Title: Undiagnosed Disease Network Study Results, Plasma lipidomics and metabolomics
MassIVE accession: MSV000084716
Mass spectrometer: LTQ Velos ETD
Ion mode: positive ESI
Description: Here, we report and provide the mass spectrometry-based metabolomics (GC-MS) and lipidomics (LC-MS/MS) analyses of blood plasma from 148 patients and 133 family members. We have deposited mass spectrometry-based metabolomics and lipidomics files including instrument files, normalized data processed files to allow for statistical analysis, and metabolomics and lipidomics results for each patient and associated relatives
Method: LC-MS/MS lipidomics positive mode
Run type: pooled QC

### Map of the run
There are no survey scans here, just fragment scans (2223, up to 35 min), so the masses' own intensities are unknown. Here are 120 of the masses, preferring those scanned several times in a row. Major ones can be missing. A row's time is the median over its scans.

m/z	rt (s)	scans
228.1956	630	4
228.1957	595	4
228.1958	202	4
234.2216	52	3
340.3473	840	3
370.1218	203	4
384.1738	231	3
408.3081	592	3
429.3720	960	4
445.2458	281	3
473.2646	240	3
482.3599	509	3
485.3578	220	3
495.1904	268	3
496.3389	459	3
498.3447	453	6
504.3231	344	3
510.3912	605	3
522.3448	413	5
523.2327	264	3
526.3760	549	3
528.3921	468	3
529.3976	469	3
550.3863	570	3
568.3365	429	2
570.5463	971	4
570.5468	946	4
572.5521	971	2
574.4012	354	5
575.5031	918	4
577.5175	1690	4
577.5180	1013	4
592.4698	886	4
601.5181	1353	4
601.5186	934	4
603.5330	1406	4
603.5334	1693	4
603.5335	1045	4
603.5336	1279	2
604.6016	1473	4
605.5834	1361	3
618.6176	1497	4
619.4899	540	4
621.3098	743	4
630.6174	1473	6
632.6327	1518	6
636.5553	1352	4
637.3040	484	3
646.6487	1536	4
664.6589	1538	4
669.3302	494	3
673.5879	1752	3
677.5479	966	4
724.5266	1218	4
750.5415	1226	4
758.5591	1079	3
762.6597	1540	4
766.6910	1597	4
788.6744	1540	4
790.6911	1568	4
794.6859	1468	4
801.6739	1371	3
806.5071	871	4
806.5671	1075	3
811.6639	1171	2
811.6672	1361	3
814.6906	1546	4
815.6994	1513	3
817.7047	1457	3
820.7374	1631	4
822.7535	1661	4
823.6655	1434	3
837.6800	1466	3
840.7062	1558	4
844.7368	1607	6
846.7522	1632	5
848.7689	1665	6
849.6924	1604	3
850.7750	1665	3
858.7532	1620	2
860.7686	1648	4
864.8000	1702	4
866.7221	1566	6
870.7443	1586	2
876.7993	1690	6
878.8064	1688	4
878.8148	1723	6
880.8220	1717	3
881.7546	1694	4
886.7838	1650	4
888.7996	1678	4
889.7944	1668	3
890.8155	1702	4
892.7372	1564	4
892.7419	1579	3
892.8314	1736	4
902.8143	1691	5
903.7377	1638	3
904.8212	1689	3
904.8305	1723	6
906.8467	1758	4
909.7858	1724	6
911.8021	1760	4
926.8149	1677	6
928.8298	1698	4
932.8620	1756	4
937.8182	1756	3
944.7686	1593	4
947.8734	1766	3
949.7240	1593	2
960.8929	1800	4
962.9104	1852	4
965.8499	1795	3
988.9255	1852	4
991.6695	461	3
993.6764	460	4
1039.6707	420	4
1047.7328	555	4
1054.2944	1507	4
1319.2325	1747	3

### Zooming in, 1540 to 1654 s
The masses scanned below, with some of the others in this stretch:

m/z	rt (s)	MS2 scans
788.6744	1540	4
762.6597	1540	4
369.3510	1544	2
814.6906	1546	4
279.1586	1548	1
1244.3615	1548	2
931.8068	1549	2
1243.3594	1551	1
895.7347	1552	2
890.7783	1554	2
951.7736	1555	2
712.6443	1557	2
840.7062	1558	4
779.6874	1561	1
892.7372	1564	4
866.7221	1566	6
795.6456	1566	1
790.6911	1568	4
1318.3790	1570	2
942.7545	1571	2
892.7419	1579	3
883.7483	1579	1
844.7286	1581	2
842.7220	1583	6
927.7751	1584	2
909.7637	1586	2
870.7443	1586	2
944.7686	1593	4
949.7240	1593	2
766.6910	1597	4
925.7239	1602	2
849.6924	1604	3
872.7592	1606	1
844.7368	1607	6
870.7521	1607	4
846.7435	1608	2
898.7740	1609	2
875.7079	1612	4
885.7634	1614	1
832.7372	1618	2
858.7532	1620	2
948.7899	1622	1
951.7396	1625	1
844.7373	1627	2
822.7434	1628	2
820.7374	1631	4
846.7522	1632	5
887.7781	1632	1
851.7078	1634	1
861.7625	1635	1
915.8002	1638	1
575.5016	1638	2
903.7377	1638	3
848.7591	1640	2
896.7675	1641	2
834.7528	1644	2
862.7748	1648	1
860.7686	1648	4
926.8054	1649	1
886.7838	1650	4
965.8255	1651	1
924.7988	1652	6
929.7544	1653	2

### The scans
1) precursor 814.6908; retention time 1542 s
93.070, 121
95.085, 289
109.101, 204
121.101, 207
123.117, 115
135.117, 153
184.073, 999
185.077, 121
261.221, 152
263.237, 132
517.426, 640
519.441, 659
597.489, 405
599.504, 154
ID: Level 3: TG 48:5 | C51H88O6 | [M+NH4]+.
Peak formulas, by exact mass:
m/z 93.070 C7H9+
m/z 95.085 C7H11+
m/z 109.101 C8H13+
m/z 121.101 C9H13+
m/z 123.117 C9H15+
m/z 135.117 C10H15+
m/z 261.221 C18H29O+
m/z 263.237 C18H31O+
m/z 517.426 C33H57O4+
m/z 519.441 C33H59O4+
m/z 597.489 C39H65O4+
m/z 599.504 C39H67O4+

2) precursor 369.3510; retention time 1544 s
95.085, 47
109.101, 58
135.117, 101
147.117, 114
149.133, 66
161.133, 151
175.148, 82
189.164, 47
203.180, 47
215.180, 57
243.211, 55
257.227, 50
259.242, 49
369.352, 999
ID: The ion is C27H45+. Confidence 1.00.
Peak formulas, by exact mass:
m/z 95.085 C7H11+
m/z 109.101 C8H13+
m/z 135.117 C10H15+
m/z 147.117 C11H15+
m/z 149.133 C11H17+
m/z 161.133 C12H17+
m/z 175.148 C13H19+ loss of C14H26
m/z 189.164 C14H21+ loss of C13H24
m/z 203.180 C15H23+ loss of C12H22
m/z 215.180 C16H23+ loss of C11H22
m/z 243.211 C18H27+ loss of C9H18
m/z 257.227 C19H29+ loss of C8H16
m/z 259.242 C19H31+ loss of C8H14
m/z 369.352 C27H45+ (precursor)

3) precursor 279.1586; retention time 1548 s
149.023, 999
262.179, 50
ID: Likely formula C16H22O4 ([M+H]+, ion C16H23O4+). Confidence 0.85. Likely class: Benzene and substituted derivatives. A better scan would help confirm this.
Possible structures for C16H22O4 [M+H]+ (probability):
Diisobutyl phthalate, CC(C)COC(=O)c1ccccc1C(=O)OCC(C)C, p=0.27
Dibutyl phthalate, CCCCOC(=O)c1ccccc1C(=O)OCCCC, p=0.07
Octyl hydrogen phthalate, CCCCCCCCOC(=O)c1ccccc1C(=O)O, p=0.05
something else, p=0.61
Peak formulas, by exact mass:
m/z 149.023 C8H5O3+ loss of C8H18O

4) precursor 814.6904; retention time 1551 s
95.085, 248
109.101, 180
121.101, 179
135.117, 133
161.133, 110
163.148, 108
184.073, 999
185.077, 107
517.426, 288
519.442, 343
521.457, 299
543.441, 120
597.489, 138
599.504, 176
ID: [M+NH4]+ of TG 48:5, C51H88O6 (rule-based lipid annotation).
Peak formulas, by exact mass:
m/z 95.085 C7H11+
m/z 109.101 C8H13+
m/z 121.101 C9H13+
m/z 135.117 C10H15+
m/z 161.133 C12H17+
m/z 163.148 C12H19+
m/z 517.426 C33H57O4+
m/z 519.442 C33H59O4+
m/z 521.457 C33H61O4+
m/z 543.441 C35H59O4+
m/z 597.489 C39H65O4+
m/z 599.504 C39H67O4+

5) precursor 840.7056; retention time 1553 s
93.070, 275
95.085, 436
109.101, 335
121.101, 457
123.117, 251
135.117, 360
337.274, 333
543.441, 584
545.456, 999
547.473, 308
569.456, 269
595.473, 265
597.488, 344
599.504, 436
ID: triacylglycerol; TG 50:6; C53H90O6; [M+NH4]+.
Peak formulas, by exact mass:
m/z 93.070 C7H9+
m/z 95.085 C7H11+
m/z 109.101 C8H13+
m/z 121.101 C9H13+
m/z 123.117 C9H15+
m/z 135.117 C10H15+
m/z 337.274 C21H37O3+
m/z 543.441 C35H59O4+
m/z 545.456 C35H61O4+
m/z 547.473 C35H63O4+
m/z 569.456 C37H61O4+
m/z 595.473 C39H63O4+
m/z 597.488 C39H65O4+
m/z 599.504 C39H67O4+

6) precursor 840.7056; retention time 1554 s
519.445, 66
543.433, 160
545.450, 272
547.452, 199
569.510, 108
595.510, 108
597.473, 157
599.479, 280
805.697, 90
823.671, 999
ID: Best ion formula, uncertain: C53H94NO6+.

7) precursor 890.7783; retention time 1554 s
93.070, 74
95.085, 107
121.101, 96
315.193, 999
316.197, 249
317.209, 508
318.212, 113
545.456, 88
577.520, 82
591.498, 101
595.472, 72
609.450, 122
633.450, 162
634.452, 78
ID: Best ion formula, uncertain: C55H104NO7+. A better scan would help confirm this.

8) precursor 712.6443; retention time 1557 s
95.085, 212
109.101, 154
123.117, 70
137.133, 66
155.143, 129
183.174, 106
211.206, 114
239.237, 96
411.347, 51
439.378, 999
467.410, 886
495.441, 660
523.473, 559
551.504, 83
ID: triacylglycerol; TG 40:0; C43H82O6; [M+NH4]+.
Peak formulas, by exact mass:
m/z 95.085 C7H11+
m/z 109.101 C8H13+
m/z 123.117 C9H15+
m/z 137.133 C10H17+
m/z 155.143 C10H19O+
m/z 183.174 C12H23O+
m/z 211.206 C14H27O+
m/z 239.237 C16H31O+
m/z 411.347 C25H47O4+
m/z 439.378 C27H51O4+
m/z 467.410 C29H55O4+
m/z 495.441 C31H59O4+
m/z 523.473 C33H63O4+ loss of C10H23NO2
m/z 551.504 C35H67O4+ loss of C8H19NO2

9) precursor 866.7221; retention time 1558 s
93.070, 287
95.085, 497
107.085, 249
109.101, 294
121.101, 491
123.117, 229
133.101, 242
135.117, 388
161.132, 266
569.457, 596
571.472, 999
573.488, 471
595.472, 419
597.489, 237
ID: triacylglycerol; TG 52:7; C55H92O6; [M+NH4]+.
Peak formulas, by exact mass:
m/z 93.070 C7H9+
m/z 95.085 C7H11+
m/z 107.085 C8H11+
m/z 109.101 C8H13+
m/z 121.101 C9H13+
m/z 123.117 C9H15+
m/z 133.101 C10H13+
m/z 135.117 C10H15+
m/z 161.132 C12H17+
m/z 569.457 C37H61O4+
m/z 571.472 C37H63O4+
m/z 573.488 C37H65O4+
m/z 595.472 C39H63O4+
m/z 597.489 C39H65O4+

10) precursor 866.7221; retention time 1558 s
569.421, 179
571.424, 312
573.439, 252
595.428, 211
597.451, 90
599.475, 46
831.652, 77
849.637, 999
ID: The ion is C55H96NO6+. A better scan would help confirm this. Much of the strong signal is not assigned to this ion.

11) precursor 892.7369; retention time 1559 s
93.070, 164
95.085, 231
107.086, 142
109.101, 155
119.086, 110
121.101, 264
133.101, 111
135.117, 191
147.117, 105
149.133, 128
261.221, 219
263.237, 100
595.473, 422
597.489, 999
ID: [M+NH4]+ of TG 54:8, C57H94O6 (rule-based lipid annotation).
Peak formulas, by exact mass:
m/z 93.070 C7H9+
m/z 95.085 C7H11+
m/z 107.086 C8H11+
m/z 109.101 C8H13+
m/z 119.086 C9H11+
m/z 121.101 C9H13+
m/z 133.101 C10H13+
m/z 135.117 C10H15+
m/z 147.117 C11H15+
m/z 149.133 C11H17+
m/z 261.221 C18H29O+
m/z 263.237 C18H31O+
m/z 595.473 C39H63O4+
m/z 597.489 C39H65O4+

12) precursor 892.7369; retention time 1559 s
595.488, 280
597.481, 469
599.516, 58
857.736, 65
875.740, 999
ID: Best ion formula, uncertain: C57H98NO6+.

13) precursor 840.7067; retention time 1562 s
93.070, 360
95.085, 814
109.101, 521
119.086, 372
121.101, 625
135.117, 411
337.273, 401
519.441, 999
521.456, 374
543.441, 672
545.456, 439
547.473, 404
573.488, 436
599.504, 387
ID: Lipid: TG 50:6 (C53H90O6, [M+NH4]+). Only the total of carbons and double bonds is known.
Peak formulas, by exact mass:
m/z 93.070 C7H9+
m/z 95.085 C7H11+
m/z 109.101 C8H13+
m/z 119.086 C9H11+
m/z 121.101 C9H13+
m/z 135.117 C10H15+
m/z 337.273 C21H37O3+
m/z 519.441 C33H59O4+
m/z 521.456 C33H61O4+
m/z 543.441 C35H59O4+
m/z 545.456 C35H61O4+
m/z 547.473 C35H63O4+
m/z 573.488 C37H65O4+
m/z 599.504 C39H67O4+

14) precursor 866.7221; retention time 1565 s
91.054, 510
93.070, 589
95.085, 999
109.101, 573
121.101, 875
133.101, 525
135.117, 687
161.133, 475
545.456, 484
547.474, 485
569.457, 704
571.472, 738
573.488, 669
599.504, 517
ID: Lipid: TG 52:7 (C55H92O6, [M+NH4]+).
Peak formulas, by exact mass:
m/z 91.054 C7H7+
m/z 93.070 C7H9+
m/z 95.085 C7H11+
m/z 109.101 C8H13+
m/z 121.101 C9H13+
m/z 133.101 C10H13+
m/z 135.117 C10H15+
m/z 161.133 C12H17+
m/z 545.456 C35H61O4+
m/z 547.474 C35H63O4+
m/z 569.457 C37H61O4+
m/z 571.472 C37H63O4+
m/z 573.488 C37H65O4+
m/z 599.504 C39H67O4+

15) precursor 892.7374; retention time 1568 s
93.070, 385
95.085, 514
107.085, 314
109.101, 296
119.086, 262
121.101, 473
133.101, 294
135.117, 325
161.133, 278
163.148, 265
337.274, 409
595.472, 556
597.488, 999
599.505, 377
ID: Lipid: TG 54:8 (C57H94O6, [M+NH4]+).
Peak formulas, by exact mass:
m/z 93.070 C7H9+
m/z 95.085 C7H11+
m/z 107.085 C8H11+
m/z 109.101 C8H13+
m/z 119.086 C9H11+
m/z 121.101 C9H13+
m/z 133.101 C10H13+
m/z 135.117 C10H15+
m/z 161.133 C12H17+
m/z 163.148 C12H19+
m/z 337.274 C21H37O3+
m/z 595.472 C39H63O4+
m/z 597.488 C39H65O4+
m/z 599.505 C39H67O4+

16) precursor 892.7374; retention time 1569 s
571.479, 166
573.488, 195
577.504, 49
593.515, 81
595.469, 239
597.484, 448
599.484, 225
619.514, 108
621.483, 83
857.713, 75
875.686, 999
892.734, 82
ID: [M+NH4]+ of TG 54:8, C57H94O6 (rule-based lipid annotation).
Peak formulas, by exact mass:
m/z 573.488 C37H65O4+
m/z 593.515 C37H69O5+
m/z 892.734 C57H98NO6+ (precursor)

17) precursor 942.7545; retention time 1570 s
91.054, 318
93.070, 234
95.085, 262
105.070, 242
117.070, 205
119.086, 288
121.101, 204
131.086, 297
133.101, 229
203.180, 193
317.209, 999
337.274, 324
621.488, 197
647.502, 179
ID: The ion is C61H100NO6+. Confidence 1.00. Likely class: Glycerolipids.
Peak formulas, by exact mass:
m/z 91.054 C7H7+
m/z 93.070 C7H9+
m/z 95.085 C7H11+
m/z 105.070 C8H9+
m/z 117.070 C9H9+
m/z 119.086 C9H11+
m/z 121.101 C9H13+
m/z 131.086 C10H11+
m/z 133.101 C10H13+
m/z 203.180 C15H23+
m/z 337.274 C21H37O3+
m/z 621.488 C41H65O4+
m/z 647.502 C43H67O4+

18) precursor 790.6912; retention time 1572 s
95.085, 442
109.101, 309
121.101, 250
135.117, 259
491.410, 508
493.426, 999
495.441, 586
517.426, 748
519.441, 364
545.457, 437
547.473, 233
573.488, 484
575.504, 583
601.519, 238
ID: Lipid: TG 46:3 (C49H88O6, [M+NH4]+).
Peak formulas, by exact mass:
m/z 95.085 C7H11+
m/z 109.101 C8H13+
m/z 121.101 C9H13+
m/z 135.117 C10H15+
m/z 491.410 C31H55O4+
m/z 493.426 C31H57O4+
m/z 495.441 C31H59O4+
m/z 517.426 C33H57O4+
m/z 519.441 C33H59O4+
m/z 545.457 C35H61O4+
m/z 547.473 C35H63O4+
m/z 573.488 C37H65O4+
m/z 575.504 C37H67O4+
m/z 601.519 C39H69O4+ loss of C10H23NO2

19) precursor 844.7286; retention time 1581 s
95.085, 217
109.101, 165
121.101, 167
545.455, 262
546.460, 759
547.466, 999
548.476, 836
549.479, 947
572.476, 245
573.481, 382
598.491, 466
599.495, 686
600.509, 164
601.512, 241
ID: The ion is C53H96NO6+. What was isolated is the M+2 isotope of that ion.

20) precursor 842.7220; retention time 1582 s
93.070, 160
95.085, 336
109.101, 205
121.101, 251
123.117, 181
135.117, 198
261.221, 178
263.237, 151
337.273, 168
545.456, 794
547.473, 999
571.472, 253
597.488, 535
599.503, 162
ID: [M+NH4]+ of TG 50:5, C53H92O6 (rule-based lipid annotation).
Peak formulas, by exact mass:
m/z 93.070 C7H9+
m/z 95.085 C7H11+
m/z 109.101 C8H13+
m/z 121.101 C9H13+
m/z 123.117 C9H15+
m/z 135.117 C10H15+
m/z 261.221 C18H29O+
m/z 263.237 C18H31O+
m/z 337.273 C21H37O3+
m/z 545.456 C35H61O4+
m/z 547.473 C35H63O4+
m/z 571.472 C37H63O4+
m/z 597.488 C39H65O4+
m/z 599.503 C39H67O4+

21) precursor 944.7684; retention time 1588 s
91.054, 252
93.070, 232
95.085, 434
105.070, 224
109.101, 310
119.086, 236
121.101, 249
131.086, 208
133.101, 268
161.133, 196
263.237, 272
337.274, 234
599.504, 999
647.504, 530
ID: Level 3: TG 58:10 | C61H98O6 | [M+NH4]+. Sum composition; the individual chains are not resolved.
Peak formulas, by exact mass:
m/z 91.054 C7H7+
m/z 93.070 C7H9+
m/z 95.085 C7H11+
m/z 105.070 C8H9+
m/z 109.101 C8H13+
m/z 119.086 C9H11+
m/z 121.101 C9H13+
m/z 131.086 C10H11+
m/z 133.101 C10H13+
m/z 161.133 C12H17+
m/z 263.237 C18H31O+
m/z 337.274 C21H37O3+
m/z 599.504 C39H67O4+
m/z 647.504 C43H67O4+

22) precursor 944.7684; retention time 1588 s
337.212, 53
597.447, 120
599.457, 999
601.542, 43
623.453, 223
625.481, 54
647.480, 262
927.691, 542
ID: Best ion formula, uncertain: C61H102NO6+.

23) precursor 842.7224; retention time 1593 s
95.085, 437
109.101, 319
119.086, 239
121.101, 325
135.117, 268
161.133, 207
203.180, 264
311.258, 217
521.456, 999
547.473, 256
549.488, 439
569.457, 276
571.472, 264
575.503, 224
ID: Level 3: TG 50:5 | C53H92O6 | [M+NH4]+. Sum composition; the individual chains are not resolved.
Peak formulas, by exact mass:
m/z 95.085 C7H11+
m/z 109.101 C8H13+
m/z 119.086 C9H11+
m/z 121.101 C9H13+
m/z 135.117 C10H15+
m/z 161.133 C12H17+
m/z 203.180 C15H23+
m/z 311.258 C19H35O3+
m/z 521.456 C33H61O4+
m/z 547.473 C35H63O4+
m/z 549.488 C35H65O4+
m/z 569.457 C37H61O4+
m/z 571.472 C37H63O4+
m/z 575.503 C37H67O4+

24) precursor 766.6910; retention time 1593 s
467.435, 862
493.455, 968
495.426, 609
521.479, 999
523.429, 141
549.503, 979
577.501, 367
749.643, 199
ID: Best ion formula, uncertain: C47H92NO6+. Much of the strong signal is not assigned to this ion.

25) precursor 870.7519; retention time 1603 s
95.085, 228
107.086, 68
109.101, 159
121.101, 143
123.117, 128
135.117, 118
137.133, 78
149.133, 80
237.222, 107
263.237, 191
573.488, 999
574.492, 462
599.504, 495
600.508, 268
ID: triacylglycerol; TG 52:5; C55H96O6; [M+NH4]+. Sum composition; the individual chains are not resolved.
Peak formulas, by exact mass:
m/z 95.085 C7H11+
m/z 107.086 C8H11+
m/z 109.101 C8H13+
m/z 121.101 C9H13+
m/z 123.117 C9H15+
m/z 135.117 C10H15+
m/z 137.133 C10H17+
m/z 149.133 C11H17+
m/z 237.222 C16H29O+
m/z 263.237 C18H31O+
m/z 573.488 C37H65O4+
m/z 599.504 C39H67O4+

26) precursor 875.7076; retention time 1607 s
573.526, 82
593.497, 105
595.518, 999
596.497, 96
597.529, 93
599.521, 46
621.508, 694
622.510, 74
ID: Elutes with scan 25, and the two masses fit one molecule, C55H96O6, as [M+NH4]+ there and [M+Na]+ here. So this ion is probably C55H96NaO6+.

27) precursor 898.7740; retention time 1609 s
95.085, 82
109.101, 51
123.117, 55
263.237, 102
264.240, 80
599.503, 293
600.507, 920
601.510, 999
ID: The ion is C57H102NO6+. What was isolated is the M+2 isotope of that ion.

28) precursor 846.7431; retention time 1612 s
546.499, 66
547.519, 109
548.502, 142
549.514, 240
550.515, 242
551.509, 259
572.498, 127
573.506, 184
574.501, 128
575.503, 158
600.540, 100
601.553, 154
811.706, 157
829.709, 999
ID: Best ion formula, uncertain: C53H98NO6+. What was isolated is the M+2 isotope of that ion.

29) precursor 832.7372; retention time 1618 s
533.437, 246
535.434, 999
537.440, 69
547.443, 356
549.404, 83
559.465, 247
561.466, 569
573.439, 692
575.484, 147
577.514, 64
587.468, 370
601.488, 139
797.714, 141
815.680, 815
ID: Best ion formula, uncertain: C52H98NO6+.

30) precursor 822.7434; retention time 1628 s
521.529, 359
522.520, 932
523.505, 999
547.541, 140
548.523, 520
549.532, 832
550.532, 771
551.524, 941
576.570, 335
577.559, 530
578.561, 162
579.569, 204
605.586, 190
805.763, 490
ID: Best ion formula, uncertain: C51H98NO6+. What was isolated is the M+2 isotope of that ion.

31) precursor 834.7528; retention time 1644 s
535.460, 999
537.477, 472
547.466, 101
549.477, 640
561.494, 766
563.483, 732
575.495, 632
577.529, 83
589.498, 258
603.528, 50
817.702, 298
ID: The ion is C52H100NO6+.

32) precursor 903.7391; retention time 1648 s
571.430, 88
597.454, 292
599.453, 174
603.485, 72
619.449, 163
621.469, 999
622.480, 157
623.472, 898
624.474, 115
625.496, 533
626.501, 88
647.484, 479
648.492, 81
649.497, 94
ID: Best ion formula, uncertain: C57H100NaO6+. A better scan would help confirm this.

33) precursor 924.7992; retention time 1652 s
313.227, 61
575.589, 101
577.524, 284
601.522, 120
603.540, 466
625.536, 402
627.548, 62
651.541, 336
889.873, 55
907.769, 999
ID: The ion is C59H106NO6+. A better scan would help confirm this.

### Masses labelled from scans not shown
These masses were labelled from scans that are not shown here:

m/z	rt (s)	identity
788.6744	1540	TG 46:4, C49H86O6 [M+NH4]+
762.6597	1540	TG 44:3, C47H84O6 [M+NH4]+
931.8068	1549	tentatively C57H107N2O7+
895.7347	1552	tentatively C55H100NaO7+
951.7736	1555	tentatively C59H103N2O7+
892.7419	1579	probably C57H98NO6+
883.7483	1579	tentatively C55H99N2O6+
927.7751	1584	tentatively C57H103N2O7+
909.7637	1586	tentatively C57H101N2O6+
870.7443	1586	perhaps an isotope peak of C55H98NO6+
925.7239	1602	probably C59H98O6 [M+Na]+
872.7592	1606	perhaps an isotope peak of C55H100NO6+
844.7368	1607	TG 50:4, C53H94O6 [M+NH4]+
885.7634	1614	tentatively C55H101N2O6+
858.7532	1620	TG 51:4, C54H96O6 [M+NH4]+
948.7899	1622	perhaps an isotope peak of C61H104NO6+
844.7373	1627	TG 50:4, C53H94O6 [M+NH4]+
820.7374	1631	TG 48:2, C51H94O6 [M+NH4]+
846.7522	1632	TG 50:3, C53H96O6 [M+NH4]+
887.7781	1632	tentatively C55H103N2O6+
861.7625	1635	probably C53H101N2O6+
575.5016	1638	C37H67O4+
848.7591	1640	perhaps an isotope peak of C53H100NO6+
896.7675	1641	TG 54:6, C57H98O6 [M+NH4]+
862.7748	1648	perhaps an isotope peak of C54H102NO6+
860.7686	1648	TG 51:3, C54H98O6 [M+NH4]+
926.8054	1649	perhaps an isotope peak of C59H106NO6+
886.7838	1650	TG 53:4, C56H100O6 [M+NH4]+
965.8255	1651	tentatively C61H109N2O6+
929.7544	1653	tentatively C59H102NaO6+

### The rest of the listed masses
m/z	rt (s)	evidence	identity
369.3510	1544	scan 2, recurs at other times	C27H45+ (perhaps background, or a peak's tail)
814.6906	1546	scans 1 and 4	TG 48:5, C51H88O6 [M+NH4]+
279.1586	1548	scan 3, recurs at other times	probably C16H22O4 [M+H]+ (perhaps background, or a peak's tail)
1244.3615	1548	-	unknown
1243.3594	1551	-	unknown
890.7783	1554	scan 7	tentatively C55H104NO7+
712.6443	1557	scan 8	TG 40:0, C43H82O6 [M+NH4]+
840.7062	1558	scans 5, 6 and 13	TG 50:6, C53H90O6 [M+NH4]+
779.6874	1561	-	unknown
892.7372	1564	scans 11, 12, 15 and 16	TG 54:8, C57H94O6 [M+NH4]+
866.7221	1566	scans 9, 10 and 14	TG 52:7, C55H92O6 [M+NH4]+
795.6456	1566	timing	probably [M+Na]+ of the molecule that gives 790.6911 (TG 46:3)
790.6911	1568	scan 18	TG 46:3, C49H88O6 [M+NH4]+
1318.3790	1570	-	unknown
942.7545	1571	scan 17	C61H100NO6+
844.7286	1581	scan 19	perhaps an isotope peak of C53H96NO6+
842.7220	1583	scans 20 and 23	TG 50:5, C53H92O6 [M+NH4]+
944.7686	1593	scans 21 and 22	TG 58:10, C61H98O6 [M+NH4]+
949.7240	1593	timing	probably [M+Na]+ of the molecule that gives 944.7686 (TG 58:10)
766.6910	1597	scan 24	tentatively C47H92NO6+ (the spectrum may be mixed)
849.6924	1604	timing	probably [M+Na]+ of the molecule that gives 844.7368 (TG 50:4)
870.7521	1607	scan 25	TG 52:5, C55H96O6 [M+NH4]+
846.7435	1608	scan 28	perhaps an isotope peak of C53H98NO6+
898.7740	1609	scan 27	perhaps an isotope peak of C57H102NO6+
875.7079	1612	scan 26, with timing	probably [M+Na]+ of the molecule that gives 870.7521 (TG 52:5)
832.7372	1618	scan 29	tentatively C52H98NO6+
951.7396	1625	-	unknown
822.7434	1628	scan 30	perhaps an isotope peak of C51H98NO6+
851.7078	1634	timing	probably [M+Na]+ of the molecule that gives 846.7522 (TG 50:3)
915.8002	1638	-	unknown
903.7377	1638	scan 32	tentatively C57H100NaO6+
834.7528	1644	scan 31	probably C52H100NO6+
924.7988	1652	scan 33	probably C59H106NO6+

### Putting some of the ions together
- At 1568 s, 2 masses probably come from one molecule, TG 46:3 (C49H88O6): 790.6911 [M+NH4]+ and 795.6456 [M+Na]+.
- At 1593 s, 2 masses probably come from one molecule, TG 58:10 (C61H98O6): 944.7686 [M+NH4]+ and 949.7240 [M+Na]+.
- At 1607 s, 2 masses probably come from one molecule, TG 50:4 (C53H94O6): 844.7368 [M+NH4]+ and 849.6924 [M+Na]+.
- At 1607 s, 2 masses probably come from one molecule, TG 52:5 (C55H96O6): 870.7521 [M+NH4]+ and 875.7079 [M+Na]+.
- At 1632 s, 2 masses probably come from one molecule, TG 50:3 (C53H96O6): 846.7522 [M+NH4]+ and 851.7078 [M+Na]+.